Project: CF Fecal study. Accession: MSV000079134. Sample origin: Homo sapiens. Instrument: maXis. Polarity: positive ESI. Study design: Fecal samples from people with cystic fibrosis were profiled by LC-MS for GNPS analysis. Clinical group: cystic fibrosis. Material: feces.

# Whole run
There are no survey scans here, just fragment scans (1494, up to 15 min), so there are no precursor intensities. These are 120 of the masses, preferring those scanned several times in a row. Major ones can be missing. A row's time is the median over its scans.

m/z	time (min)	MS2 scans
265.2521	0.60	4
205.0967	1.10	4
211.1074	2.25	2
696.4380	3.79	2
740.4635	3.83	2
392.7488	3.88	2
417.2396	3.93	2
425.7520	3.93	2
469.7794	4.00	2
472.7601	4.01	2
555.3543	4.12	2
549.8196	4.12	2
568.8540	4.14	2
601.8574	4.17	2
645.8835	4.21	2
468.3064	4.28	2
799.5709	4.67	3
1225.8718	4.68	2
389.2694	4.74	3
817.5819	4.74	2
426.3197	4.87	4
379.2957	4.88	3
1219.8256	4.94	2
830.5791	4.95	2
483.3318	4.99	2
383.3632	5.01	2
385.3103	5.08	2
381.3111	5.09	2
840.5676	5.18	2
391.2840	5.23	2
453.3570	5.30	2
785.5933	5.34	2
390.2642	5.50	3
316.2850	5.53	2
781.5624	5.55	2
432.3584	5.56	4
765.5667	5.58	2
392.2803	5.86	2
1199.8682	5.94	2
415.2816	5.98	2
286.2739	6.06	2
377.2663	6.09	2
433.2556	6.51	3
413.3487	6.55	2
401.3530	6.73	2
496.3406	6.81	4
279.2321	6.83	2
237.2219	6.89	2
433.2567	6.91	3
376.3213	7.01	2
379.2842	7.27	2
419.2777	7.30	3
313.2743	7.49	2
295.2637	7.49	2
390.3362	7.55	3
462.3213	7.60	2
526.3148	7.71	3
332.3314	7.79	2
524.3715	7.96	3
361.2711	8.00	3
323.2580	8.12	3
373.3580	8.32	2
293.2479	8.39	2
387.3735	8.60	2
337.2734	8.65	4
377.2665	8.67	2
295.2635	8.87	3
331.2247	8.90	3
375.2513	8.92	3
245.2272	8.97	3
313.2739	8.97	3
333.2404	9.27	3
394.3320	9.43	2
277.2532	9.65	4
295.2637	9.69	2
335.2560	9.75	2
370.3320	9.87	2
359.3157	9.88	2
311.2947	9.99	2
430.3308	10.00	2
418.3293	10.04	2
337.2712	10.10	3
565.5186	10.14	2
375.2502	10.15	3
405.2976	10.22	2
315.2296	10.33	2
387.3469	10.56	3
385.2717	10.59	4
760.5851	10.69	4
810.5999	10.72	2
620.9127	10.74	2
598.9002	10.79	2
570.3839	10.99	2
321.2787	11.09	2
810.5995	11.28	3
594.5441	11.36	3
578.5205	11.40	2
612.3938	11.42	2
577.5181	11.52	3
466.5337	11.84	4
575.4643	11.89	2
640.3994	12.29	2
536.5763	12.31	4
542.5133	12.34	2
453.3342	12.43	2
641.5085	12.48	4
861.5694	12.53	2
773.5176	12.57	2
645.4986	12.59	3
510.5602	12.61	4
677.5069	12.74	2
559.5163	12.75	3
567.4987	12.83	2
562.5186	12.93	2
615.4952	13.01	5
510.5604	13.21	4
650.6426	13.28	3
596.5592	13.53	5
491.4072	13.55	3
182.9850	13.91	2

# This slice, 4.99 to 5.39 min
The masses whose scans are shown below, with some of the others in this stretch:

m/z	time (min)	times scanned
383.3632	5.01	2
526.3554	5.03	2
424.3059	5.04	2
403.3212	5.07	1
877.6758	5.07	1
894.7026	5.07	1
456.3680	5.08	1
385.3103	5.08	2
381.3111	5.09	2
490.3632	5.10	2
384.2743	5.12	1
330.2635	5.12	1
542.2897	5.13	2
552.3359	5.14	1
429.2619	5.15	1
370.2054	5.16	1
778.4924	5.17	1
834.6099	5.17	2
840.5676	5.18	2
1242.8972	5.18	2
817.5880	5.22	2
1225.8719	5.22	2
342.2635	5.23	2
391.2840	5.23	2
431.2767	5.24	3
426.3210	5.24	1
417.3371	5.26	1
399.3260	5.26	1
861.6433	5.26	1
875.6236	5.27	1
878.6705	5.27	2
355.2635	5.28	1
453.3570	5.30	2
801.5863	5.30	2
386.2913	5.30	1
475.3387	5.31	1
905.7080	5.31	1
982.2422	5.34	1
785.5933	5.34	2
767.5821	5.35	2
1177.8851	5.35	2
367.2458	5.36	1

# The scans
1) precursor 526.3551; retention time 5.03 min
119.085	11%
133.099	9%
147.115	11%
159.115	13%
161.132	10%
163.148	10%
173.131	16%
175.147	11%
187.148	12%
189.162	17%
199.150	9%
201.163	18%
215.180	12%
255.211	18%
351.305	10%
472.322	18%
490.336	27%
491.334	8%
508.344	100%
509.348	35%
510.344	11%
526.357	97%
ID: Ion C29H52NO5S+, likely [M+H]+ of C29H51NO5S; structure open. Estimated probability 0.85. Class: Steroids and steroid derivatives.
Peak formulas, by exact mass: 119.085 C9H11+; 161.132 C12H17+; 163.148 C12H19+; 175.147 C13H19+; 187.148 C14H19+; 199.150 C12H23S+; 201.163 C15H21+; 215.180 C16H23+; 255.211 C19H27+; 472.322 C29H46NO2S+; 490.336 C29H48NO3S+; 508.344 C29H50NO4S+; 526.357 C29H52NO5S+ (precursor)

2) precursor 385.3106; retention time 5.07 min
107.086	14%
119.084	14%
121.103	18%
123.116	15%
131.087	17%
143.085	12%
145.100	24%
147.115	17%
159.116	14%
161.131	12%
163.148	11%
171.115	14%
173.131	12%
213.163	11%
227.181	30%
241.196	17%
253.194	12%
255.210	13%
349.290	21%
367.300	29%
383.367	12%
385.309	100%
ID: The ion is C26H41O2+. Estimated probability 0.99. Class: Steroids and steroid derivatives.
Peak formulas, by exact mass: 107.086 C8H11+; 119.084 C9H11+; 123.116 C9H15+; 143.085 C11H11+; 159.116 C12H15+; 163.148 C12H19+; 173.131 C13H17+; 213.163 C16H21+; 241.196 C18H25+; 253.194 C19H25+; 255.210 C19H27+; 349.290 C26H37+; 367.300 C26H39O+; 385.309 C26H41O2+ (precursor)

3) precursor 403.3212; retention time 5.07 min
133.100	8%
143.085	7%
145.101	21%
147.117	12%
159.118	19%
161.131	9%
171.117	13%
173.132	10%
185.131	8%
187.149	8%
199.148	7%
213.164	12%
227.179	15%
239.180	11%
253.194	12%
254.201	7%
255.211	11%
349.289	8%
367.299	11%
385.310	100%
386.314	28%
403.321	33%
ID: The ion is C26H43O3+. Estimated probability 1.00. Class: Steroids and steroid derivatives.
Peak formulas, by exact mass: 133.100 C10H13+; 143.085 C11H11+; 145.101 C11H13+; 147.117 C11H15+; 159.118 C12H15+; 171.117 C13H15+; 173.132 C13H17+; 187.149 C14H19+; 199.148 C15H19+; 213.164 C16H21+; 227.179 C17H23+; 255.211 C19H27+; 349.289 C26H37+; 367.299 C26H39O+; 385.310 C26H41O2+; 403.321 C26H43O3+ (precursor)

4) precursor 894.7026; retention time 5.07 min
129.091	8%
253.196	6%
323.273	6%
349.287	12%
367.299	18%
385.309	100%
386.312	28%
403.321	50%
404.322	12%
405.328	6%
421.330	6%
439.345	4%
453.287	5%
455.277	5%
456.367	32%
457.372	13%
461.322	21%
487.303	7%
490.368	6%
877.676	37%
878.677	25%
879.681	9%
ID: [2M+NH4]+ of C26H46O5; a weak lead is CC(O)C(O)CCC(C)C1CCC2C3C(O)CC4CC(O)CCC4(C)C3CC(O)C12C or something close to it. Estimated probability 0.51. Class: Steroids and steroid derivatives. This ion alone may not settle the call.
Peak formulas, by exact mass: 129.091 C7H13O2+; 253.196 C19H25+; 323.273 C24H35+; 349.287 C26H37+; 367.299 C26H39O+; 385.309 C26H41O2+; 403.321 C26H43O3+; 421.330 C26H45O4+; 455.277 C28H39O5+; 456.367 C26H50NO5+; 487.303 C29H43O6+; 490.368 C33H48NO2+; 877.676 C52H93O10+; 878.677 C52H94O10+•

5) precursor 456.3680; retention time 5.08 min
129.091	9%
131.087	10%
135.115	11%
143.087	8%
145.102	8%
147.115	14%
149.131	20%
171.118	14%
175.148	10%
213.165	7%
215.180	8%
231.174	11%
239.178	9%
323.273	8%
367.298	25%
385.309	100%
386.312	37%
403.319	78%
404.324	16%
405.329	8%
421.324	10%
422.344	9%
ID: Comes out with scan 4, and together they fit one molecule, C26H46O5, as [2M+NH4]+ there and [M+NH4]+ here. [M+NH4]+ of C26H46O5; a weak lead is CC(O)C(O)CCC(C)C1CCC2C3C(O)CC4CC(O)CCC4(C)C3CC(O)C12C or something close to it. Estimated probability 0.51. Class: Steroids and steroid derivatives.
Structure candidates for C26H46O5 [M+NH4]+, most likely first: CC(O)C(O)CCC(C)C1CCC2C3C(O)CC4CC(O)CCC4(C)C3CC(O)C12C, p=0.24; CC(CCC(O)CCO)C1CCC2C3C(O)CC4CC(O)CCC4(C)C3CC(O)C12C, p=0.15; something else, p=0.61
Peak formulas, by exact mass: 129.091 C7H13O2+; 149.131 C11H17+; 175.148 C13H19+; 213.165 C16H21+; 215.180 C16H23+; 231.174 C16H23O+; 239.178 C18H23+; 323.273 C24H35+; 367.298 C26H39O+; 385.309 C26H41O2+; 403.319 C26H43O3+

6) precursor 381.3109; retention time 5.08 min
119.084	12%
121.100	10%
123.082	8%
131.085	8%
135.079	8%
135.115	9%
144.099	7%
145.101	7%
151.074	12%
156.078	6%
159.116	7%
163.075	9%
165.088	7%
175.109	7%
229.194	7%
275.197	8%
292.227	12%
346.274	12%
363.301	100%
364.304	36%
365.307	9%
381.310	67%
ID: Best ion formula, uncertain: C22H41N2O3+. A better scan would help confirm this. Estimated probability 0.76.
Peak formulas, by exact mass: 131.085 C10H11+; 145.101 C11H13+; 159.116 C12H15+; 163.075 C10H11O2+; 292.227 C18H30NO2+; 346.274 C22H36NO2+; 363.301 C22H39N2O2+; 381.310 C22H41N2O3+ (precursor)

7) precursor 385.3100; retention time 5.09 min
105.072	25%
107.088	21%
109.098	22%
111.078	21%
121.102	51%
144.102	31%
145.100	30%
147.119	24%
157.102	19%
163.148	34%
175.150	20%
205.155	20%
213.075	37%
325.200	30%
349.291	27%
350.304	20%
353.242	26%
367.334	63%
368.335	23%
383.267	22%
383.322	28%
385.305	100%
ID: Best ion formula, uncertain: C26H41O2+.

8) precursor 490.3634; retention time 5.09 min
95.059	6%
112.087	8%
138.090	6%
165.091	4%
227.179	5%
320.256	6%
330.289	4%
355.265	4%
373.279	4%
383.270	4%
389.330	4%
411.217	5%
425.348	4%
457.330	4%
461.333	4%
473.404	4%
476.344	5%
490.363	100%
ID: Best ion formula, uncertain: C28H48N3O4+. A better scan would help confirm this. Estimated probability 0.76.
Peak formulas, by exact mass: 95.059 C5H7N2+; 112.087 C5H10N3+; 165.091 C10H13O2+; 227.179 C17H23+; 320.256 C15H34N3O4+; 330.289 C21H36N3+; 355.265 C24H35O2+; 389.330 C25H43NO2+•; 457.330 C27H43N3O3+•; 476.344 C27H46N3O4+; 490.363 C28H48N3O4+ (precursor)

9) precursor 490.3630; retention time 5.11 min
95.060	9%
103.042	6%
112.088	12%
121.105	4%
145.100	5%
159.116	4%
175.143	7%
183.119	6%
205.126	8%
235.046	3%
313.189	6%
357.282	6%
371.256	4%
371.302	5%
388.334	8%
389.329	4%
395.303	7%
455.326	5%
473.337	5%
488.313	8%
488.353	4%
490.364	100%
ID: Best ion formula, uncertain: C28H48N3O4+. A better scan would help confirm this. Estimated probability 0.76.
Peak formulas, by exact mass: 95.060 C5H7N2+; 103.042 C7H5N+•; 112.088 C5H10N3+; 145.100 C11H13+; 159.116 C12H15+; 175.143 C8H19N2O2+; 371.256 C24H35O3+; 388.334 C24H42N3O+; 389.329 C25H43NO2+•; 455.326 C28H43N2O3+; 473.337 C28H45N2O4+; 490.364 C28H48N3O4+ (precursor)

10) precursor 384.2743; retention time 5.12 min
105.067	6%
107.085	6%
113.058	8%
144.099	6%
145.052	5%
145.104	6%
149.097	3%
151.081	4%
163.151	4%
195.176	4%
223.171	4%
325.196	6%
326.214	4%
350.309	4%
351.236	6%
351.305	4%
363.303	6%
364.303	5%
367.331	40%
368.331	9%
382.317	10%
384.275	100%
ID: Best ion formula, uncertain: C21H38NO5+.

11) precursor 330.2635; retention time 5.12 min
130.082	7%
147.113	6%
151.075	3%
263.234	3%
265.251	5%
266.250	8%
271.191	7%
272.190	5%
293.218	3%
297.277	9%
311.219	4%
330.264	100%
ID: The ion is C18H36NO4+. A better scan would help confirm this.

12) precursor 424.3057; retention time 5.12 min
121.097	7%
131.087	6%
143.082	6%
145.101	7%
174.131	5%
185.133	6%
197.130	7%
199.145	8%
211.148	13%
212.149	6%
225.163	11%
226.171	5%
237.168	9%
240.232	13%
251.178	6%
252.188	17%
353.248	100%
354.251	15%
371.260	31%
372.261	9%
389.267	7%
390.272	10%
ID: Ion C24H42NO5+, likely [M+NH4]+ of C24H38O5; structure open. Estimated probability 0.90. Class: Steroids and steroid derivatives.
Structure candidates for C24H38O5 [M+NH4]+, most likely first: 3-alpha-7-beta-12-keto, CC(CCC(=O)O)C1CCC2C3C(O)CC4CC(O)CCC4(C)C3CC(=O)C12C, p=0.26; 7-Ketodeoxycholic acid, CC(CCC(=O)O)C1CCC2C3C(=O)CC4CC(O)CCC4(C)C3CC(O)C12C, p=0.12; CC(CCC(=O)O)C1CCC2C3CCC4CC(O)CC(=O)C4(C)C3CC(O)C12C, p=0.05; 3beta,7alpha,12alpha-Trihydroxychol-5-en-24-oic Acid, CC(CCC(=O)O)C1CCC2C3C(O)C=C4CC(O)CCC4(C)C3CC(O)C12C, p=0.04; CC(CCC(=O)O)C1CCC2C3C(=O)CC4CCCC(O)C4(C)C3CC(O)C12C, p=0.04; something else, p=0.49
Peak formulas, by exact mass: 145.101 C11H13+; 185.133 C14H17+; 211.148 C16H19+; 225.163 C17H21+; 237.168 C11H25O5+; 240.232 C15H30NO+; 353.248 C24H33O2+; 371.260 C24H35O3+; 389.267 C24H37O4+

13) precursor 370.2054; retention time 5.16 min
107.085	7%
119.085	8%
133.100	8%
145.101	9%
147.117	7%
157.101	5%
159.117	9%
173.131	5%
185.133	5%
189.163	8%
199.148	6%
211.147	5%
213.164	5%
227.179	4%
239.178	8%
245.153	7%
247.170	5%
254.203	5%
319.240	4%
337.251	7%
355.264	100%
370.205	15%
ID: The ion is C19H32NO4S+. A better scan would help confirm this. Some main peaks are unassigned, so the spectrum may be mixed.

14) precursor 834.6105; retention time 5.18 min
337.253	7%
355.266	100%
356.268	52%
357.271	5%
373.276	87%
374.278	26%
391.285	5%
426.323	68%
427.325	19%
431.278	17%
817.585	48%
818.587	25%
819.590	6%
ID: The ion is C48H84NO10+. Estimated probability 0.97. Class: Steroids and steroid derivatives.
Peak formulas, by exact mass: 337.253 C24H33O+; 391.285 C24H39O4+; 426.323 C24H44NO5+; 431.278 C26H39O5+; 817.585 C48H81O10+; 818.587 C48H82O10+•

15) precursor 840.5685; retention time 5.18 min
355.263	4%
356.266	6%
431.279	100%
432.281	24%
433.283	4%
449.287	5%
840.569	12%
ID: Best ion formula, uncertain: C48H80NaO10+. The selected precursor is its M+1 isotope peak. Estimated probability 0.65.

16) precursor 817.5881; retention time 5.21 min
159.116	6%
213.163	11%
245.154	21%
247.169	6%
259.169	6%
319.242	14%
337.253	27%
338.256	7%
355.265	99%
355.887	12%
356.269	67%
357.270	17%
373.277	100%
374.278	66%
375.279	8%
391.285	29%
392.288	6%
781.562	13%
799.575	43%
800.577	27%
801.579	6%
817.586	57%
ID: The ion is C48H81O10+. A better scan would help confirm this.

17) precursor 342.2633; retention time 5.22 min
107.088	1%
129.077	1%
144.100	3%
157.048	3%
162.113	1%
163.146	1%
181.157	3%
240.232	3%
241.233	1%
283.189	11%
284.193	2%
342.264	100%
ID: Best ion formula, uncertain: C19H36NO4+. A better scan would help confirm this.

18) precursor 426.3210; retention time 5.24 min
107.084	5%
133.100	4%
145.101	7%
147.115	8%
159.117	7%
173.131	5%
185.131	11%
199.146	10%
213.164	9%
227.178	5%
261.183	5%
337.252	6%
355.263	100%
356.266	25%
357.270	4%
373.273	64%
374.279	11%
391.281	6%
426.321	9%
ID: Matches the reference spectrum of cholic acid. Formula C24H40O5, ion [M+NH4]+, structure CC(CCC(=O)O)C1CCC2C3C(O)CC4CC(O)CCC4(C)C3CC(O)C12C. Compound class: Lipids and lipid-like molecules / Steroids and steroid derivatives.
Peak formulas, by exact mass: 133.100 C10H13+; 145.101 C11H13+; 159.117 C12H15+; 173.131 C13H17+; 213.164 C16H21+; 227.178 C17H23+; 337.252 C24H33O+; 355.263 C24H35O2+; 373.273 C24H37O3+; 426.321 C24H44NO5+ (precursor)

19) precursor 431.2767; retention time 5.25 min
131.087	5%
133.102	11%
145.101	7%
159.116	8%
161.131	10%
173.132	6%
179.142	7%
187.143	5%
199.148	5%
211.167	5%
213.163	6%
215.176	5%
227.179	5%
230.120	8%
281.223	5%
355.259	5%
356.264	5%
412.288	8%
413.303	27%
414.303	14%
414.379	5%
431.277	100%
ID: Elutes with scan 18, and the two masses fit one molecule, C24H40O5, as [M+NH4]+ there and [M+Na]+ here. The ion is then C24H40NaO5+.
Peak formulas, by exact mass: 133.102 C10H13+; 145.101 C11H13+; 159.116 C12H15+; 173.132 C13H17+; 179.142 C12H19O+; 199.148 C15H19+; 211.167 C11H24NaO2+; 213.163 C16H21+; 227.179 C17H23+; 355.259 C22H36NaO2+; 431.277 C24H40NaO5+ (precursor)

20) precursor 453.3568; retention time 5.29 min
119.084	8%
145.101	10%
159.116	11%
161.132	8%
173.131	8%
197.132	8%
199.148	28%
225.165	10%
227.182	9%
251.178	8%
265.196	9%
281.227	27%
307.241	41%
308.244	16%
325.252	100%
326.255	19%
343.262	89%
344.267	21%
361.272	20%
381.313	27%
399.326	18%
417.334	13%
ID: Best ion formula, uncertain: C27H49O5+. Some main peaks are unassigned, so the spectrum may be mixed.

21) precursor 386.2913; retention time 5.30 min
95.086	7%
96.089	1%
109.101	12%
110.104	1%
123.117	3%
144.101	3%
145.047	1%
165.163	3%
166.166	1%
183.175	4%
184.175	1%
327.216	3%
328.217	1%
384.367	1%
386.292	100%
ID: Ion C21H40NO5+, likely [M+H]+ of C21H39NO5; structure open. Estimated probability 0.83.
Peak formulas, by exact mass: 95.086 C7H11+; 109.101 C8H13+; 123.117 C9H15+; 144.101 C7H14NO2+; 165.163 C12H21+; 183.175 C12H23O+; 327.216 C18H31O5+; 386.292 C21H40NO5+ (precursor)

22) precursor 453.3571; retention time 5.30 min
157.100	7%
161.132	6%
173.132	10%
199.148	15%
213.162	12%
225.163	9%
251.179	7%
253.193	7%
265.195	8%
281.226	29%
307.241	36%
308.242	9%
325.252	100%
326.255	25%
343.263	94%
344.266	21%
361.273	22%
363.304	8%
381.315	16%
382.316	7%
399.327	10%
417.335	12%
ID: Best ion formula, uncertain: C27H49O5+. Some main peaks are unassigned, so the spectrum may be mixed.

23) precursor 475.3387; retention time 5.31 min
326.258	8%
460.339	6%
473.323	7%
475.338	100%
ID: Best ion formula, uncertain: C27H48NaO5+. This ion alone may not settle the call.

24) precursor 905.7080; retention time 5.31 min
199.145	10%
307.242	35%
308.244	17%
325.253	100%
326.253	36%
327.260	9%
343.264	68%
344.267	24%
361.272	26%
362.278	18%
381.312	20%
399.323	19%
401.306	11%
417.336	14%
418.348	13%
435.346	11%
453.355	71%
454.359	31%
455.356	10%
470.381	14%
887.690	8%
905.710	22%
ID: Best ion formula, uncertain: C54H97O10+. This ion alone may not settle the call. Estimated probability 0.67.
Peak formulas, by exact mass: 307.242 C23H31+; 325.253 C23H33O+; 343.264 C23H35O2+; 361.272 C23H37O3+; 381.312 C27H41O+; 399.323 C27H43O2+; 401.306 C26H41O3+; 417.336 C27H45O3+; 435.346 C27H47O4+; 453.355 C27H49O5+; 887.690 C54H95O9+; 905.710 C54H97O10+ (precursor)

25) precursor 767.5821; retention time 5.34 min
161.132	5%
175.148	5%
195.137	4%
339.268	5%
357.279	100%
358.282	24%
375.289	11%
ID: Ion C48H79O7+, likely [M+H]+ of C48H78O7; structure open. Estimated probability 0.91. Class: Steroids and steroid derivatives.
Structure candidates for C48H78O7 [M+H]+, most likely first: CC(CCC(=O)OC1CCC2(C)C(C1)CC(O)C1C2CCC2(C)C(C(C)CCC(=O)O)CCC12)C1CCC2C3C(O)CC4CC(O)CCC4(C)C3CCC12C, p=0.12; CC(CCC(=O)OC1CCC2(C)C(CCC3C2CC(O)C2(C)C(C(C)CCC(=O)O)CCC32)C1)C1CCC2C3CCC4CC(O)CCC4(C)C3CC(O)C12C, p=0.08; CC(CCC(=O)O)C1CCC2C3C(O)CC4CC(OC(=O)CCC(C)C5CCC6C7CCC8CC(O)CCC8(C)C7CC(O)C56C)CCC4(C)C3CCC12C, p=0.03; CC(CCC(=O)OC1CCC2(C)C(C1)CC(O)C1C2CCC2(C)C(C(C)CCC(=O)O)CCC12)C1CCC2C3CC(O)C4CC(O)CCC4(C)C3CCC12C, p=0.03; CC(CCC(=O)OC1CC2CC(O)CCC2(C)C2CCC3(C)C(C(C)CCC(=O)O)CCC3C12)C1CCC2C3C(O)CC4CC(O)CCC4(C)C3CCC12C, p=0.03; something else, p=0.71
Peak formulas, by exact mass: 161.132 C12H17+; 175.148 C13H19+; 195.137 C12H19O2+; 339.268 C24H35O+; 357.279 C24H37O2+; 375.289 C24H39O3+

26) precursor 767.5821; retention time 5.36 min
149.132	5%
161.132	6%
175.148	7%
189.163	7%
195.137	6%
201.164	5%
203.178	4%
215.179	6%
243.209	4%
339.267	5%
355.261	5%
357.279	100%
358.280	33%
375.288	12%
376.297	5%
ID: Ion C48H79O7+, likely [M+H]+ of C48H78O7; structure open. Estimated probability 0.88. Class: Steroids and steroid derivatives.
Structure candidates for C48H78O7 [M+H]+, most likely first: CC(CCC(=O)OC1CCC2(C)C(C1)CC(O)C1C2CCC2(C)C(C(C)CCC(=O)O)CCC12)C1CCC2C3C(O)CC4CC(O)CCC4(C)C3CCC12C, p=0.12; CC(CCC(=O)OC1CCC2(C)C(CCC3C2CC(O)C2(C)C(C(C)CCC(=O)O)CCC32)C1)C1CCC2C3CCC4CC(O)CCC4(C)C3CC(O)C12C, p=0.08; CC(CCC(=O)O)C1CCC2C3C(O)CC4CC(OC(=O)CCC(C)C5CCC6C7CCC8CC(O)CCC8(C)C7CC(O)C56C)CCC4(C)C3CCC12C, p=0.03; CC(CCC(=O)OC1CCC2(C)C(C1)CC(O)C1C2CCC2(C)C(C(C)CCC(=O)O)CCC12)C1CCC2C3CC(O)C4CC(O)CCC4(C)C3CCC12C, p=0.03; CC(CCC(=O)OC1CC2CC(O)CCC2(C)C2CCC3(C)C(C(C)CCC(=O)O)CCC3C12)C1CCC2C3C(O)CC4CC(O)CCC4(C)C3CCC12C, p=0.03; something else, p=0.71
Peak formulas, by exact mass: 149.132 C11H17+; 161.132 C12H17+; 175.148 C13H19+; 189.163 C14H21+; 195.137 C12H19O2+; 201.164 C15H21+; 203.178 C15H23+; 215.179 C16H23+; 243.209 C18H27+; 339.267 C24H35O+; 355.261 C24H35O2+; 357.279 C24H37O2+; 375.288 C24H39O3+

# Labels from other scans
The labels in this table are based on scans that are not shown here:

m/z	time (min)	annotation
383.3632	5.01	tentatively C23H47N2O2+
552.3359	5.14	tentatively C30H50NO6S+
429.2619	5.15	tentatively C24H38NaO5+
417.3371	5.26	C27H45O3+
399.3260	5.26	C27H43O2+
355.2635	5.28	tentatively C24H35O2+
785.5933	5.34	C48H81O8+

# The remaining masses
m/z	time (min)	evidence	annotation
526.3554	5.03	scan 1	probably C29H51NO5S [M+H]+
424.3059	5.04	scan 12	probably C24H38O5 [M+NH4]+
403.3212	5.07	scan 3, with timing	probably [M+H-2H2O]+ of the molecule that gives 456.3680 (C26H46O5)
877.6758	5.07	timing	probably [2M+H]+ of the molecule that gives 456.3680 (C26H46O5)
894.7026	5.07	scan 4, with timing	probably [2M+NH4]+ of the molecule that gives 456.3680 (C26H46O5)
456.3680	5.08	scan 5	tentatively CC(O)C(O)CCC(C)C1CCC2C3C(O)CC4CC(O)CCC4(C)C3CC(O)C12C or an isomer, C26H46O5 [M+NH4]+
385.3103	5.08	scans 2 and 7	C26H41O2+
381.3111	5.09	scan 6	tentatively C22H41N2O3+
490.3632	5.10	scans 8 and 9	tentatively C28H48N3O4+
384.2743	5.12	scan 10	tentatively C21H38NO5+
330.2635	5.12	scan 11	probably C18H36NO4+
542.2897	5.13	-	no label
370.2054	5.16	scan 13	probably C19H32NO4S+ (the spectrum may be mixed)
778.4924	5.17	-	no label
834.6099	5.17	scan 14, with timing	probably [2M+NH4]+ of the molecule that gives 426.3210 (putatively cholic acid)
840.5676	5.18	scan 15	perhaps an isotope peak of C48H80NaO10+
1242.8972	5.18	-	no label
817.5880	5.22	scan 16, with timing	probably [2M+H]+ of the molecule that gives 426.3210 (putatively cholic acid)
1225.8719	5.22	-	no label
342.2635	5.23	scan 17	tentatively C19H36NO4+
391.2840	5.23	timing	probably [M+H-H2O]+ of the molecule that gives 426.3210 (putatively cholic acid)
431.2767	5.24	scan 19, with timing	probably [M+Na]+ of the molecule that gives 426.3210 (putatively cholic acid)
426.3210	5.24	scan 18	putatively cholic acid, C24H40O5 [M+NH4]+
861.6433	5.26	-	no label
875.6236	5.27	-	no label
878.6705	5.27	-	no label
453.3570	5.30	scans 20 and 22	tentatively C27H49O5+ (the spectrum may be mixed)
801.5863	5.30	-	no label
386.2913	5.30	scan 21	probably C21H39NO5 [M+H]+
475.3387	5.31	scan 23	tentatively C27H48NaO5+
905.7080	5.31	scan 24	tentatively C54H97O10+
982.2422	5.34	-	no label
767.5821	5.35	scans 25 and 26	probably C48H78O7 [M+H]+
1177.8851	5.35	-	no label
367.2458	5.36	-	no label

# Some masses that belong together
- At 5.08 min, 4 masses probably come from one molecule, tentatively CC(O)C(O)CCC(C)C1CCC2C3C(O)CC4CC(O)CCC4(C)C3CC(O)C12C or an isomer (C26H46O5): 456.3680 [M+NH4]+, 403.3212 [M+H-2H2O]+, 877.6758 [2M+H]+ and 894.7026 [2M+NH4]+.
- At 5.24 min, 5 masses probably come from one molecule, putatively cholic acid (C24H40O5): 426.3210 [M+NH4]+, 431.2767 [M+Na]+, 391.2840 [M+H-H2O]+, 817.5880 [2M+H]+ and 834.6099 [2M+NH4]+.